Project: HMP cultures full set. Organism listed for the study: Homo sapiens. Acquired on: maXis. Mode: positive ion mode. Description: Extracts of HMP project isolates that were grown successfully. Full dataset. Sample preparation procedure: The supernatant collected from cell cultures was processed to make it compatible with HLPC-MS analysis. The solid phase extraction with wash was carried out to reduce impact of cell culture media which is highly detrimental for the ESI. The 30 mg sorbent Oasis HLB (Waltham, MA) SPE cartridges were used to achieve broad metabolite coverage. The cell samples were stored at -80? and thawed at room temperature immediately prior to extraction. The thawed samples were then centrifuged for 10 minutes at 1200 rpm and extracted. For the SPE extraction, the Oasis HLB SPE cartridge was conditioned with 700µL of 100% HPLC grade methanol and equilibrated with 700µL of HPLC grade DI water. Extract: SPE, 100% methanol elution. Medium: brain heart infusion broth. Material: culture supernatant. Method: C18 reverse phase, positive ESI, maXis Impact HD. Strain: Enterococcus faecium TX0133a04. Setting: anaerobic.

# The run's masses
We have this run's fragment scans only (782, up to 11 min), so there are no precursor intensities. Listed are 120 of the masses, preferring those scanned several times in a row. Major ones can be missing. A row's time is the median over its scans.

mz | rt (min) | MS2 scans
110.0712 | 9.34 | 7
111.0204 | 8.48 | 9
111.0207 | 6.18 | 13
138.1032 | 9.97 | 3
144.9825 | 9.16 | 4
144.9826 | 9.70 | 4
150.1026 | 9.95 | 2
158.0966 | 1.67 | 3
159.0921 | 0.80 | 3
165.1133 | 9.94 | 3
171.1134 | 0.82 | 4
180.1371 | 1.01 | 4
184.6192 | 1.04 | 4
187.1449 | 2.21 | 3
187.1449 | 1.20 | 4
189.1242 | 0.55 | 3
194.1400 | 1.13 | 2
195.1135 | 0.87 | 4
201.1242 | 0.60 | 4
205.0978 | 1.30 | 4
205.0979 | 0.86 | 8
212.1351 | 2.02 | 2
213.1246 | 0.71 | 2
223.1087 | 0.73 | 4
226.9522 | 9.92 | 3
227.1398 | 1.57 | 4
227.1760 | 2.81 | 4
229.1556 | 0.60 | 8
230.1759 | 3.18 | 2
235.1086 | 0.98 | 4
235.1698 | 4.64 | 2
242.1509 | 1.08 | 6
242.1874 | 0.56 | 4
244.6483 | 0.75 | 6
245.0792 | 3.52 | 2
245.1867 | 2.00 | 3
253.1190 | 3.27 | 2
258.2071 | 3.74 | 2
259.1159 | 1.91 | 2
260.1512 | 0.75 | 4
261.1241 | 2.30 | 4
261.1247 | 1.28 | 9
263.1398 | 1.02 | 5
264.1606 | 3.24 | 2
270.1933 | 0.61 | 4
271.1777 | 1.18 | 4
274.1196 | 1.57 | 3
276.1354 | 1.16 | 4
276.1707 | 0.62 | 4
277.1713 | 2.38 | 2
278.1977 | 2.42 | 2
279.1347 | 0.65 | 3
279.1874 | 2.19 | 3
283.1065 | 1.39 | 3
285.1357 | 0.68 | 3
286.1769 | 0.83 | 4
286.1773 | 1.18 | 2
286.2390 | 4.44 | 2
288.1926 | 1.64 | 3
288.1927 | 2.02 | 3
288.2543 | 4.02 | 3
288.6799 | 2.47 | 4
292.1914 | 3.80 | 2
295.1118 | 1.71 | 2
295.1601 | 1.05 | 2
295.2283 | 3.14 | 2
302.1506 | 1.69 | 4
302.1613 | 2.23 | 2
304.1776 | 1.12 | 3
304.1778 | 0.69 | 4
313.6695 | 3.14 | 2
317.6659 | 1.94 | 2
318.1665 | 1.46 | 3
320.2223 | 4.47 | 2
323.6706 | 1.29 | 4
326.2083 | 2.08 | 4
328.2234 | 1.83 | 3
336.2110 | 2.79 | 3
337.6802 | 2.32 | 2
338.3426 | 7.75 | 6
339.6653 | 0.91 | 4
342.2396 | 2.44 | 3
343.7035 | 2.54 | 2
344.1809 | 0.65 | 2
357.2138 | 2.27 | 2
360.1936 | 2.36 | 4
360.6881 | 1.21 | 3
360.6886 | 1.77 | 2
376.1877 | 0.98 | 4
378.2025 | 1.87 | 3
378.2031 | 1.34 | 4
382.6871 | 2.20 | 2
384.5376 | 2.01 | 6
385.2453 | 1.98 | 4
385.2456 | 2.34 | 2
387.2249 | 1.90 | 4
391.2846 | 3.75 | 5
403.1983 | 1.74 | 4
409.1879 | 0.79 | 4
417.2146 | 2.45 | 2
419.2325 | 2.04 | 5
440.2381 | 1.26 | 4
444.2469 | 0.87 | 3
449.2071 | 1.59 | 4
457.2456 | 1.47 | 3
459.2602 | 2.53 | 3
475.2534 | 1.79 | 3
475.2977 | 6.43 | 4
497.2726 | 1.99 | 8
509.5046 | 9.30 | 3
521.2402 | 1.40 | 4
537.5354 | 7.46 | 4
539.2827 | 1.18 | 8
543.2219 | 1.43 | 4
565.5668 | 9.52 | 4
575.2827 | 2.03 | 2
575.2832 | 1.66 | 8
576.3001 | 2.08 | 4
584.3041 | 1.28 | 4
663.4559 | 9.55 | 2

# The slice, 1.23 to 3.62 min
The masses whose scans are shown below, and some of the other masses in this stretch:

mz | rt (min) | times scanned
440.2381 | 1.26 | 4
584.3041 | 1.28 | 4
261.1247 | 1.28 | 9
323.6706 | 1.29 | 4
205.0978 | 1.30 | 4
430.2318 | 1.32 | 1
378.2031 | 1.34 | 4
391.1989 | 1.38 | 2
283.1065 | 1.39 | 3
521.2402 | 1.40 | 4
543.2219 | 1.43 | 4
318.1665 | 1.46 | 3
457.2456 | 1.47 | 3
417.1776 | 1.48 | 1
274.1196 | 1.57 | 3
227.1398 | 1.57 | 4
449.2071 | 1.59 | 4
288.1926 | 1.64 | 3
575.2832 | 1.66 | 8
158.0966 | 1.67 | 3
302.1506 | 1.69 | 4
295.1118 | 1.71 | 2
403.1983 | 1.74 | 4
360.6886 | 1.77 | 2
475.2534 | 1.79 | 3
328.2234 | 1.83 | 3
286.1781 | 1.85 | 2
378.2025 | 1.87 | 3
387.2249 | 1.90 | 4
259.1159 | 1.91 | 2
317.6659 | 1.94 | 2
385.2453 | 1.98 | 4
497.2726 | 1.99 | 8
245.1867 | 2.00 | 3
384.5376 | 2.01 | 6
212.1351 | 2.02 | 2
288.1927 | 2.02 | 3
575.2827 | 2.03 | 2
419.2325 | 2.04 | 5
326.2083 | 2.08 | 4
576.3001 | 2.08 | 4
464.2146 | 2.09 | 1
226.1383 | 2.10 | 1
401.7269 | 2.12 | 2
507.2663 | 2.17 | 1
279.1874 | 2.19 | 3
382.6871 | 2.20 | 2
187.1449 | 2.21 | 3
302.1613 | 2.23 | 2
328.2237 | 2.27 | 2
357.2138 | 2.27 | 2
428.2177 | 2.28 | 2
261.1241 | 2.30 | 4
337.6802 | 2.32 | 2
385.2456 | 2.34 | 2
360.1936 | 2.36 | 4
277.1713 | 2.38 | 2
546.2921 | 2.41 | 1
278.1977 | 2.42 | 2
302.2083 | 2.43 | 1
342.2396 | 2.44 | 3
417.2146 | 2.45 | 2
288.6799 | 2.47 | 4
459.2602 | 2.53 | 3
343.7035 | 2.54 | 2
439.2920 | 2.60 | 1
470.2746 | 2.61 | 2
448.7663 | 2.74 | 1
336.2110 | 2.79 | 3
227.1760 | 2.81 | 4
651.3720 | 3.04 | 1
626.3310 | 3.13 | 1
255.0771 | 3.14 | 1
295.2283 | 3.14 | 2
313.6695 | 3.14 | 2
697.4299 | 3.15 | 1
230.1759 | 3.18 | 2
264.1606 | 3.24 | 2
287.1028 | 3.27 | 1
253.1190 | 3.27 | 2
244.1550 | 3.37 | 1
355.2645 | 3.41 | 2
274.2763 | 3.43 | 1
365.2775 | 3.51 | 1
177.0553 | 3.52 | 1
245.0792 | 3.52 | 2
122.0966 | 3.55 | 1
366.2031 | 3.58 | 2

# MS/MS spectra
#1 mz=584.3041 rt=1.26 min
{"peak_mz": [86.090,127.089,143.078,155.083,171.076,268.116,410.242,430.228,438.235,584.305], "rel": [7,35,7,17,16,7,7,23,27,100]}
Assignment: Ion C25H42N7O9+, likely [M+H]+ of C25H41N7O9; structure open. This scan alone may not settle the call.
Peak assignments: 171.076 C7H11N2O3+; 438.235 C20H32N5O6+; 584.305 precursor

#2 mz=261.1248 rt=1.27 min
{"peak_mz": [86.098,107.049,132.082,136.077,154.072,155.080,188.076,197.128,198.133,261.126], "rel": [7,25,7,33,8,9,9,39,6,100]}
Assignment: [M+H]+ of C14H16N2O3; probably cyclo(tyrosyl-prolyl), O=C1NC(Cc2ccc(O)cc2)C(=O)N2CCCC12 or a near isomer.

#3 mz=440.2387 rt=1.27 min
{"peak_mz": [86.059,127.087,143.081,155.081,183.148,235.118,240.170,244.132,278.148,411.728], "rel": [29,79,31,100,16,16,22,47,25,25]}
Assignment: Ion formula probably C25H34N3O2S+. This scan alone may not settle the call.
Peak assignments: 127.087 C6H11N2O+; 143.081 C6H11N2O2+; 155.081 C7H11N2O2+; 240.170 C12H22N3O2+; 244.132 C15H18NO2+

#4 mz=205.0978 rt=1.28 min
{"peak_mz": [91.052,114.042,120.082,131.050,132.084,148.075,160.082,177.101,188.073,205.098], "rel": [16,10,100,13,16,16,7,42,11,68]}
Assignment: Ion C11H13N2O2+, likely [M+H]+ of C11H12N2O2; structure open. This scan alone may not settle the call.
Peak assignments: 131.050 C9H7O+ loss of C2H6N2O; 148.075 C9H10NO+ loss of C2H3NO; 205.098 precursor
Chance of each structure for C11H12N2O2 [M+H]+: O=C1CNC(=O)C(Cc2ccccc2)N1 (0.38); 5-benzyl-1,3-diazinane-4,6-dione, O=C1NCNC(=O)C1Cc1ccccc1 (0.03); none of these (0.59)

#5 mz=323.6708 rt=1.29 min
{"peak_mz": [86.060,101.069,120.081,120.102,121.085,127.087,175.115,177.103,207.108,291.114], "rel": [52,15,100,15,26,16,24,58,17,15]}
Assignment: By mass alone: 120.102 C5H14NO2+, 86.060 C4H8NO+. No confident formula. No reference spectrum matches.

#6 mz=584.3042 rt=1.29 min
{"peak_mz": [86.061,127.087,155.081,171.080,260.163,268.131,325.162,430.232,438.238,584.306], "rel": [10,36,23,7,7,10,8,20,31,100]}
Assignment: Ion C25H42N7O9+, likely [M+H]+ of C25H41N7O9; structure open. This scan alone may not settle the call.
Peak assignments: 86.061 C4H8NO+; 127.087 C6H11N2O+; 155.081 C7H11N2O2+; 171.080 C12H11O+; 584.306 precursor

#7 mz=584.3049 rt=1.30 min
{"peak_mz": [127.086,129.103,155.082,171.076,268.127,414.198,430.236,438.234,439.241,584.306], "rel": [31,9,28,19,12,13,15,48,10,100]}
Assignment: Ion C25H42N7O9+, likely [M+H]+ of C25H41N7O9; structure open. This scan alone may not settle the call.
Peak assignments: 127.086 C6H11N2O+; 129.103 C6H13N2O+; 155.082 C7H11N2O2+; 171.076 C7H11N2O3+; 414.198 C17H28N5O7+; 430.236 C23H32N3O5+; 439.241 C17H35N4O9+; 584.306 precursor

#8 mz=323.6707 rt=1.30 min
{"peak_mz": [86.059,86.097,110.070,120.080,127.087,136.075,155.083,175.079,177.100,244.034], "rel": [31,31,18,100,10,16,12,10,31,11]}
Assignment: By mass alone: 86.097 C5H12N+, 86.059 C4H8NO+. No confident formula. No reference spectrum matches.

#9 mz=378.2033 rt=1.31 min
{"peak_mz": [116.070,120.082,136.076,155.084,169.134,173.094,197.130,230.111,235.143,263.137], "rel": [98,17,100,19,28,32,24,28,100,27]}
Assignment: [M+H]+ of C19H27N3O5; a weak lead is Tyr-Val-Pro, CC(C)C(NC(=O)C(N)Cc1ccc(O)cc1)C(=O)N1CCCC1C(=O)O or something close to it. Likely class: Carboxylic acids and derivatives.
Peak assignments: 116.070 C5H10NO2+; 136.076 C8H10NO+; 169.134 C9H17N2O+; 173.094 C10H11N3+•; 235.143 C13H19N2O2+

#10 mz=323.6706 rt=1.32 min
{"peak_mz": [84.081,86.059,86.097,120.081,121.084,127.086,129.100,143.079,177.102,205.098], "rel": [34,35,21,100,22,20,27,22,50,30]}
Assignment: By mass alone: 86.097 C5H12N+, 86.059 C4H8NO+, 84.081 C5H10N+. No confident formula. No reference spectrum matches.

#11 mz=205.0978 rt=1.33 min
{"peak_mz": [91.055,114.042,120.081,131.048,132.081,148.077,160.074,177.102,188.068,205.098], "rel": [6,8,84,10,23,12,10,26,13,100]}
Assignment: [M+H]+ of C11H12N2O2; a weak lead is O=C1CNC(=O)C(Cc2ccccc2)N1 or something close to it. Likely class: Carboxylic acids and derivatives.
Peak assignments: 91.055 C7H7+; 132.081 C9H10N+ loss of C2H3NO2; 177.102 C10H13N2O+ loss of CO; 205.098 precursor

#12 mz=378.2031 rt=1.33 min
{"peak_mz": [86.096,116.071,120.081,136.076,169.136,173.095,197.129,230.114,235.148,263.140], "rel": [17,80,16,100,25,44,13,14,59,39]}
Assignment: [M+H]+ of C19H27N3O5; a weak lead is Tyr-Val-Pro, CC(C)C(NC(=O)C(N)Cc1ccc(O)cc1)C(=O)N1CCCC1C(=O)O or something close to it. Likely class: Carboxylic acids and derivatives.
Peak assignments: 86.096 C5H12N+; 116.071 C5H10NO2+; 136.076 C8H10NO+; 173.095 C10H11N3+•; 197.129 C10H17N2O2+; 230.114 C9H16N3O4+; 235.148 C18H19+; 263.140 C14H19N2O3+

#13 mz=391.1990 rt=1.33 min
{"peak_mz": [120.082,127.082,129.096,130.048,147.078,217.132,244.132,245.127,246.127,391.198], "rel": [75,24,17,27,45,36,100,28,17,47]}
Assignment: Ion formula probably C19H27N4O5+.
Peak assignments: 147.078 C5H11N2O3+; 245.127 C14H17N2O2+; 246.127 C18H16N+; 391.198 precursor

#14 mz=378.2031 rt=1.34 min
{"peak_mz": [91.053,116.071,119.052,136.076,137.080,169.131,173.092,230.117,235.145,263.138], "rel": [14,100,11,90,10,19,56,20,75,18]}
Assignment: [M+H]+ of C19H27N3O5; a weak lead is Tyr-Val-Pro, CC(C)C(NC(=O)C(N)Cc1ccc(O)cc1)C(=O)N1CCCC1C(=O)O or something close to it. Likely class: Carboxylic acids and derivatives.
Peak assignments: 91.053 C7H7+; 116.071 C5H10NO2+; 136.076 C8H10NO+; 173.092 C7H13N2O3+; 230.117 C14H16NO2+; 235.145 C13H19N2O2+; 263.138 C14H19N2O3+

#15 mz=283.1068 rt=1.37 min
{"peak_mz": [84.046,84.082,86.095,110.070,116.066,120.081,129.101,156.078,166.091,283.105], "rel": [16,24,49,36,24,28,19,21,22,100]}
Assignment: Ion formula probably C14H16N2NaO3+. Another ion of the same compound would help confirm this.

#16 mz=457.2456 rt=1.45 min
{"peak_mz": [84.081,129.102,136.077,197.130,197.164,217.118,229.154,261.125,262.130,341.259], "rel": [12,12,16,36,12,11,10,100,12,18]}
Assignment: [M+H]+ of C24H32N4O5; a weak lead is Mabetailiamide, CC(C)C1NC(=O)C2CCCN2C(=O)C(Cc2ccc(O)cc2)NC(=O)C2CCCN2C1=O or something close to it. Likely class: Carboxylic acids and derivatives.
Peak assignments: 84.081 C5H10N+; 129.102 C6H13N2O+; 197.164 C11H21N2O+; 217.118 C9H17N2O4+; 229.154 C11H21N2O3+; 261.125 C14H17N2O3+; 341.259 C22H33N2O+

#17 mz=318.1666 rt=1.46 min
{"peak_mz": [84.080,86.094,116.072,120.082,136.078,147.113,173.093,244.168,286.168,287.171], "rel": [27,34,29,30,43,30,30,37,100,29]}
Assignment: Ion formula probably C13H24N3O6+. This scan alone may not settle the call. Some main peaks are unassigned, so the spectrum may be mixed.

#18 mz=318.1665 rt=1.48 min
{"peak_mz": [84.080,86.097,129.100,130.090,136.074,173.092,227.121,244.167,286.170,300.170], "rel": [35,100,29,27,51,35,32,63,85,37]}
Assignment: Ion formula probably C13H24N3O6+. This scan alone may not settle the call.

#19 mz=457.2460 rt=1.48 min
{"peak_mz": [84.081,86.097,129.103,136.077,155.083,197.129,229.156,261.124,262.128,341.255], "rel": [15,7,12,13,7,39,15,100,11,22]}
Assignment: [M+H]+ of C24H32N4O5; a weak lead is Mabetailiamide, CC(C)C1NC(=O)C2CCCN2C(=O)C(Cc2ccc(O)cc2)NC(=O)C2CCCN2C1=O or something close to it. Likely class: Carboxylic acids and derivatives.
Peak assignments: 84.081 C5H10N+; 86.097 C5H12N+; 129.103 C6H13N2O+; 136.077 C8H10NO+; 197.129 C10H17N2O2+; 229.156 C11H21N2O3+; 261.124 C14H17N2O3+

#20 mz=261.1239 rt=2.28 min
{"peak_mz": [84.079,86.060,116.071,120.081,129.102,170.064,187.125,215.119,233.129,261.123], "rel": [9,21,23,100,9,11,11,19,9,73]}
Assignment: Composition C14H17N2O3+; not identified further. Likely class: Carboxylic acids and derivatives.
Peak assignments: 86.060 C4H8NO+; 116.071 C5H10NO2+; 129.102 C6H13N2O+; 215.119 C13H15N2O+ loss of CH2O2; 233.129 C13H17N2O2+ loss of CO; 261.123 precursor

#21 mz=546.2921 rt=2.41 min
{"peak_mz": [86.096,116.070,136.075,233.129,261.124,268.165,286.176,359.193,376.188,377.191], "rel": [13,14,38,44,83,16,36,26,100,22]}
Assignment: Ion C27H40N5O7+, likely [M+H]+ of C27H39N5O7; structure open. Likely class: Polypeptides.
Peak assignments: 86.096 C5H12N+; 116.070 C5H10NO2+; 136.075 C8H10NO+; 233.129 C13H17N2O2+; 261.124 C14H17N2O3+; 268.165 C13H22N3O3+; 286.176 C13H24N3O4+; 359.193 C15H27N4O6+; 376.188 C19H26N3O5+

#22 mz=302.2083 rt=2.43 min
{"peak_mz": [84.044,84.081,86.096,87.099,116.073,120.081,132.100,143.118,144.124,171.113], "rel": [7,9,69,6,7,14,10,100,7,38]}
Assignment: Ion C14H28N3O4+, likely [M+H]+ of C14H27N3O4; structure open.
Peak assignments: 84.044 C4H6NO+; 84.081 C5H10N+; 86.096 C5H12N+; 143.118 C7H15N2O+; 171.113 C8H15N2O2+
Chance of each structure for C14H27N3O4 [M+H]+: Gly-Ile-Ile, CCC(C)C(NC(=O)C(NC(=O)CN)C(C)CC)C(=O)O (0.17); Gly-Leu-Ile, CCC(C)C(NC(=O)C(CC(C)C)NC(=O)CN)C(=O)O (0.05); Gly-Ile-Leu, CCC(C)C(NC(=O)CN)C(=O)NC(CC(C)C)C(=O)O (0.04); none of these (0.74)

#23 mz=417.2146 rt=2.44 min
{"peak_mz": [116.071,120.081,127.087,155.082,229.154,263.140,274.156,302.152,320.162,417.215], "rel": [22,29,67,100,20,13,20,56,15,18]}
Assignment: Ion C21H29N4O5+, likely [M+H]+ of C21H28N4O5; structure open. Likely class: Polypeptides.
Peak assignments: 116.071 C5H10NO2+; 127.087 C6H11N2O+; 155.082 C7H11N2O2+; 229.154 C11H21N2O3+; 263.140 C14H19N2O3+; 274.156 C15H20N3O2+; 417.215 precursor
Chance of each structure for C21H28N4O5 [M+H]+: NCC(=O)N1CCCC1C(=O)NC(Cc1ccccc1)C(=O)N1CCCC1C(=O)O (in silico) (0.21); none of these (0.79)

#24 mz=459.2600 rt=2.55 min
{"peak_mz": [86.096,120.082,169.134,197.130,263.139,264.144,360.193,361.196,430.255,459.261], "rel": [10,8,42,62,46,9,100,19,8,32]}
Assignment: Ion C24H35N4O5+, likely [M+H]+ of C24H34N4O5; structure open. Likely class: Polypeptides.
Peak assignments: 86.096 C5H12N+; 169.134 C9H17N2O+; 197.130 C10H17N2O2+; 263.139 C14H19N2O3+; 360.193 C19H26N3O4+ loss of C5H9NO; 459.261 precursor
Chance of each structure for C24H34N4O5 [M+H]+: CC(C)C(N)C(=O)N1CCCC1C(=O)N1CCCC1C(=O)NC(Cc1ccccc1)C(=O)O (in silico) (0.23); none of these (0.77)

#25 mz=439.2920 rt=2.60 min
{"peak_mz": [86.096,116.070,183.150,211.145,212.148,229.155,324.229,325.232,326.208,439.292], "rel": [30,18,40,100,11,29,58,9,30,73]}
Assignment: Ion C22H39N4O5+, likely [M+H]+ of C22H38N4O5; structure open. Likely class: Polypeptides.
Peak assignments: 86.096 C5H12N+; 116.070 C5H10NO2+; 183.150 C10H19N2O+; 211.145 C11H19N2O2+; 229.155 C11H21N2O3+; 324.229 C17H30N3O3+; 326.208 C16H28N3O4+; 439.292 precursor
Chance of each structure for C22H38N4O5 [M+H]+: CC(C)CC(N)C(=O)N1CCCC1C(=O)NC(CC(C)C)C(=O)N1CCCC1C(=O)O (in silico) (0.07); CCC(C)C(N)C(=O)N1CCCC1C(=O)NC(CC(C)C)C(=O)N1CCCC1C(=O)O (in silico) (0.04); CCC(C)C(NC(=O)C1CCCN1C(=O)C(N)CC(C)C)C(=O)N1CCCC1C(=O)O (in silico) (0.03); none of these (0.86)

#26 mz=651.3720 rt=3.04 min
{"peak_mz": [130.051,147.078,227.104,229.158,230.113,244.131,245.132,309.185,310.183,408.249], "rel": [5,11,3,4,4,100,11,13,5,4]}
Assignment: Ion C31H51N6O9+, likely [M+H]+ of C31H50N6O9; structure open.
Peak assignments: 130.051 C5H8NO3+; 147.078 C8H9N3+•; 310.183 C20H24NO2+

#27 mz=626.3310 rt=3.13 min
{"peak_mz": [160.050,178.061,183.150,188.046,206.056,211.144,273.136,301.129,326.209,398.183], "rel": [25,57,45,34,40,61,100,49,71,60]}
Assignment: Ion C31H44N7O7+, likely [M+H]+ of C31H43N7O7; structure open. Likely class: Carboxylic acids and derivatives.
Peak assignments: 160.050 C8H6N3O+; 178.061 C8H8N3O2+; 183.150 C10H19N2O+; 188.046 C9H6N3O2+; 206.056 C9H8N3O3+; 211.144 C11H19N2O2+; 273.136 C14H17N4O2+; 398.183 C20H24N5O4+

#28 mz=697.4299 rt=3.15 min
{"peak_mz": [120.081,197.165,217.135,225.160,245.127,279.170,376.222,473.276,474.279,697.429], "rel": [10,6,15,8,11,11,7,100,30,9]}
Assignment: Ion C37H57N6O7+, likely [M+H]+ of C37H56N6O7; structure open. Likely class: Polypeptides.
Peak assignments: 197.165 C11H21N2O+; 217.135 C13H17N2O+; 225.160 C12H21N2O2+; 279.170 C15H23N2O3+; 473.276 C25H37N4O5+; 697.429 precursor

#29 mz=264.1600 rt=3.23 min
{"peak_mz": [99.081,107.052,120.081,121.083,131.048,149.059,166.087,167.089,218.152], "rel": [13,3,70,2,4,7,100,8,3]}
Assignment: [M+H]+ of Phe-C6:0 (C15H21NO3); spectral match. CCCCCC(=O)NC(Cc1ccccc1)C(=O)O.
Peak assignments: 99.081 C6H11O+; 149.059 C9H9O2+; 166.087 C9H12NO2+ loss of C6H10O

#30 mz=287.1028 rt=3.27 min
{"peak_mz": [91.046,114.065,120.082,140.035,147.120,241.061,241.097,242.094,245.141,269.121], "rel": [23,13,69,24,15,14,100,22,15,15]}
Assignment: Ion C15H15N2O4+, likely [M+H]+ of C15H14N2O4; structure open.
Peak assignments: 140.035 C6H6NO3+; 241.061 C13H9N2O3+ loss of C2H6O; 241.097 C14H13N2O2+ loss of CH2O2

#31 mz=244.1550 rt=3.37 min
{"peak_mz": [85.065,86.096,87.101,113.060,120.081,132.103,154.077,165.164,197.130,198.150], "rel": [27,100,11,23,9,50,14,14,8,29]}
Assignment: Composition C12H22NO4+; not identified further. Likely class: Carboxylic acids and derivatives.
Peak assignments: 85.065 C5H9O+; 86.096 C5H12N+; 113.060 C6H9O2+; 132.103 C6H14NO2+; 198.150 C11H20NO2+ loss of CH2O2

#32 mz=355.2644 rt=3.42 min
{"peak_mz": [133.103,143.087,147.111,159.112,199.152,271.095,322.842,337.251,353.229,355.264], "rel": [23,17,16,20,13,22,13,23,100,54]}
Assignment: Ion formula probably C24H35O2+. This scan alone may not settle the call. Some main peaks are unassigned, so the spectrum may be mixed.

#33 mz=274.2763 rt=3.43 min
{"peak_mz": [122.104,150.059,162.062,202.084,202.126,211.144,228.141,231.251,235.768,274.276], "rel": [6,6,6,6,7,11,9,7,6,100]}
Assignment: Ion formula probably C16H36NO2+. This scan alone may not settle the call.

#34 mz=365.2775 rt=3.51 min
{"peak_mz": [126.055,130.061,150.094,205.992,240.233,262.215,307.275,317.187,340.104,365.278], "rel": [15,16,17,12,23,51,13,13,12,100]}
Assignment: [M+Na]+ of C19H38N2O3; a weak lead is Lauramidopropyl betaine, CCCCCCCCCCCC(=O)NCCC[N+](C)(C)CC(=O)[O-] or something close to it.
Peak assignments: 126.055 C6H8NO2+; 240.233 C15H30NO+; 262.215 C15H29NNaO+; 365.278 precursor

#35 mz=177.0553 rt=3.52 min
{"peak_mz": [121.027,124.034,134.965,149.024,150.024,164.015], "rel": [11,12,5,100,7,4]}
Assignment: [M+H-H2O]+ of C10H10O4; best candidate, uncertain: Monoethyl phthalate, CCOC(=O)c1ccccc1C(=O)O.
Peak assignments: 121.027 C7H5O2+ loss of C3H4O; 149.024 C8H5O3+ loss of C2H4
Chance of each structure for C10H10O4 [M+H-H2O]+: Monoethyl phthalate, CCOC(=O)c1ccccc1C(=O)O (0.61); none of these (0.39)

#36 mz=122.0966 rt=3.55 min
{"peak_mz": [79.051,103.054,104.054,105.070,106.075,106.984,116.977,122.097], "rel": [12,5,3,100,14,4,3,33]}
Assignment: Composition C8H12N+; not identified further. Likely class: Benzene and substituted derivatives. This scan alone may not settle the call.
Peak assignments: 105.070 C8H9+ loss of NH3; 122.097 precursor

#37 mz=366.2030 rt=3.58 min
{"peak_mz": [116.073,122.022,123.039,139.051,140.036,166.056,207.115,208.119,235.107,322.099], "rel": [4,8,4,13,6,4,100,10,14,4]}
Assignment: Ion C18H28N3O5+, likely [M+H]+ of C18H27N3O5; structure open.

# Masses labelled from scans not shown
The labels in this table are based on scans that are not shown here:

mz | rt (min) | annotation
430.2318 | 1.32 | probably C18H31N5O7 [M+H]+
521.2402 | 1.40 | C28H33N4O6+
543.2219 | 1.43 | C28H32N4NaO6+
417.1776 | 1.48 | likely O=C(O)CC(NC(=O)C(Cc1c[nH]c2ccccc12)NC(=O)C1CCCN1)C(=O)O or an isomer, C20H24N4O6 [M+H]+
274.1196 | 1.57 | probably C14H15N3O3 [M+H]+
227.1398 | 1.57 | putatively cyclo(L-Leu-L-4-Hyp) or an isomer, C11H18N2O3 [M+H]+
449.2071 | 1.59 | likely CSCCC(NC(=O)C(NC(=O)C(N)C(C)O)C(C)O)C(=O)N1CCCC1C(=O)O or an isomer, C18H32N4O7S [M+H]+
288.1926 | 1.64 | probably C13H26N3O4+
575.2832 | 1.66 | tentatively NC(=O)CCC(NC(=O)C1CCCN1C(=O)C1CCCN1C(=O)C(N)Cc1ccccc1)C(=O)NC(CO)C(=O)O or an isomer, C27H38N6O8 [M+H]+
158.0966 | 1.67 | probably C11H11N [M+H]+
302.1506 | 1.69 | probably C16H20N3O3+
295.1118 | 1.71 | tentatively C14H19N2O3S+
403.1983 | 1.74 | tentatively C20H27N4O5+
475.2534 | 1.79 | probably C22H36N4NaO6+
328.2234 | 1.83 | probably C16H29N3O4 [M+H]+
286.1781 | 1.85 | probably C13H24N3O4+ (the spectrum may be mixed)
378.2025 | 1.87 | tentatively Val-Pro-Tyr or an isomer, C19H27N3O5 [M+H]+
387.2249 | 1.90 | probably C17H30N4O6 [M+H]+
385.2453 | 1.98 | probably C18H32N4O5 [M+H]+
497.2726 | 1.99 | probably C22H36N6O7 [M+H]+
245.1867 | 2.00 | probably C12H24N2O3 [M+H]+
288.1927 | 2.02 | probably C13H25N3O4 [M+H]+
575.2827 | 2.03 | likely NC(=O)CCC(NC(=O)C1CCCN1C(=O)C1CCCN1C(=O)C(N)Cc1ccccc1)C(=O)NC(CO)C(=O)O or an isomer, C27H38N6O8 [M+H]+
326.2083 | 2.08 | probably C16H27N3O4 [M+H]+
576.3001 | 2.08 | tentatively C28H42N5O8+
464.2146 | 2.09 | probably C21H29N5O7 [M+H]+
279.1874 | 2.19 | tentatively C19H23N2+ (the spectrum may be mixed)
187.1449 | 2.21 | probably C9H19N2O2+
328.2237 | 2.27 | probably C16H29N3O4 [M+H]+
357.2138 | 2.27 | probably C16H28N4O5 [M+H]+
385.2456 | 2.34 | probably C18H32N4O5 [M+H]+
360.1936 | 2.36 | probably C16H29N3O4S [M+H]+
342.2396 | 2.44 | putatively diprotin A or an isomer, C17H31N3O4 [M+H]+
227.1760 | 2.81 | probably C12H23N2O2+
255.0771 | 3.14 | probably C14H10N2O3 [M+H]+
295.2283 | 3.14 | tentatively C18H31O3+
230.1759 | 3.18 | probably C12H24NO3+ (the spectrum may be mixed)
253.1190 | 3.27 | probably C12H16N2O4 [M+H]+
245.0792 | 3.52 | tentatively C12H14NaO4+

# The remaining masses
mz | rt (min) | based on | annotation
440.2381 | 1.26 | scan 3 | tentatively C25H34N3O2S+
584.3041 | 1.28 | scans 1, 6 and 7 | probably C25H41N7O9 [M+H]+
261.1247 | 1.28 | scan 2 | likely cyclo(tyrosyl-prolyl) or an isomer, C14H16N2O3 [M+H]+
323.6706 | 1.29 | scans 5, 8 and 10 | unlabelled
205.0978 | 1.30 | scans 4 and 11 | tentatively O=C1CNC(=O)C(Cc2ccccc2)N1 or an isomer, C11H12N2O2 [M+H]+
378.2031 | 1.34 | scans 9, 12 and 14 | tentatively Tyr-Val-Pro or an isomer, C19H27N3O5 [M+H]+
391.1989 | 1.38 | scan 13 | tentatively C19H27N4O5+
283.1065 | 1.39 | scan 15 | tentatively C14H16N2NaO3+
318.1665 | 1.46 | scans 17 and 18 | tentatively C13H24N3O6+ (the spectrum may be mixed)
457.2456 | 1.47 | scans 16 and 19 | tentatively Mabetailiamide or an isomer, C24H32N4O5 [M+H]+
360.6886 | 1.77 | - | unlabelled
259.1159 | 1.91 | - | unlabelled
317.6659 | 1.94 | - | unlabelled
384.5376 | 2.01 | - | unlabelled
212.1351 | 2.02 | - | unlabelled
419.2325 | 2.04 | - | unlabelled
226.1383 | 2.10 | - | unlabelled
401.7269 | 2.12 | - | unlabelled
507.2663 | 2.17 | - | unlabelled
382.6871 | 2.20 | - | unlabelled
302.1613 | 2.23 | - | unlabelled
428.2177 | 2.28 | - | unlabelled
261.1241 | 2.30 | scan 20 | C14H17N2O3+
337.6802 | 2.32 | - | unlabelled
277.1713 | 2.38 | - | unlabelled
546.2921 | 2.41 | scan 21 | probably C27H39N5O7 [M+H]+
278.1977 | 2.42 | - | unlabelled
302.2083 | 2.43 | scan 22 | probably C14H27N3O4 [M+H]+
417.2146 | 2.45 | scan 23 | probably C21H28N4O5 [M+H]+
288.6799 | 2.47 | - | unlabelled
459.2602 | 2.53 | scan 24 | probably C24H34N4O5 [M+H]+
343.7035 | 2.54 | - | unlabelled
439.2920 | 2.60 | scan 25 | probably C22H38N4O5 [M+H]+
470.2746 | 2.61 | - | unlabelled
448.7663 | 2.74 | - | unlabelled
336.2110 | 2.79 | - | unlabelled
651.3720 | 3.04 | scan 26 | probably C31H50N6O9 [M+H]+
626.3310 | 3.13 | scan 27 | probably C31H43N7O7 [M+H]+
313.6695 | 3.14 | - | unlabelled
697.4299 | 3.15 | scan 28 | probably C37H56N6O7 [M+H]+
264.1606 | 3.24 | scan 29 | putatively Phe-C6:0, C15H21NO3 [M+H]+
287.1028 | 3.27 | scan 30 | probably C15H14N2O4 [M+H]+
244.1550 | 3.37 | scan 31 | C12H22NO4+
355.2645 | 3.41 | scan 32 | tentatively C24H35O2+ (the spectrum may be mixed)
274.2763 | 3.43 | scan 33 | tentatively C16H36NO2+
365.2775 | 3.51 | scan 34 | tentatively Lauramidopropyl betaine or an isomer, C19H38N2O3 [M+Na]+, usually a lab contaminant
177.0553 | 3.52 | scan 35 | tentatively Monoethyl phthalate, C10H10O4 [M+H-H2O]+, usually a lab contaminant
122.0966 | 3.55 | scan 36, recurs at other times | probably C8H12N+ (perhaps background, or a peak's tail)
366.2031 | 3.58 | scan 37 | probably C18H27N3O5 [M+H]+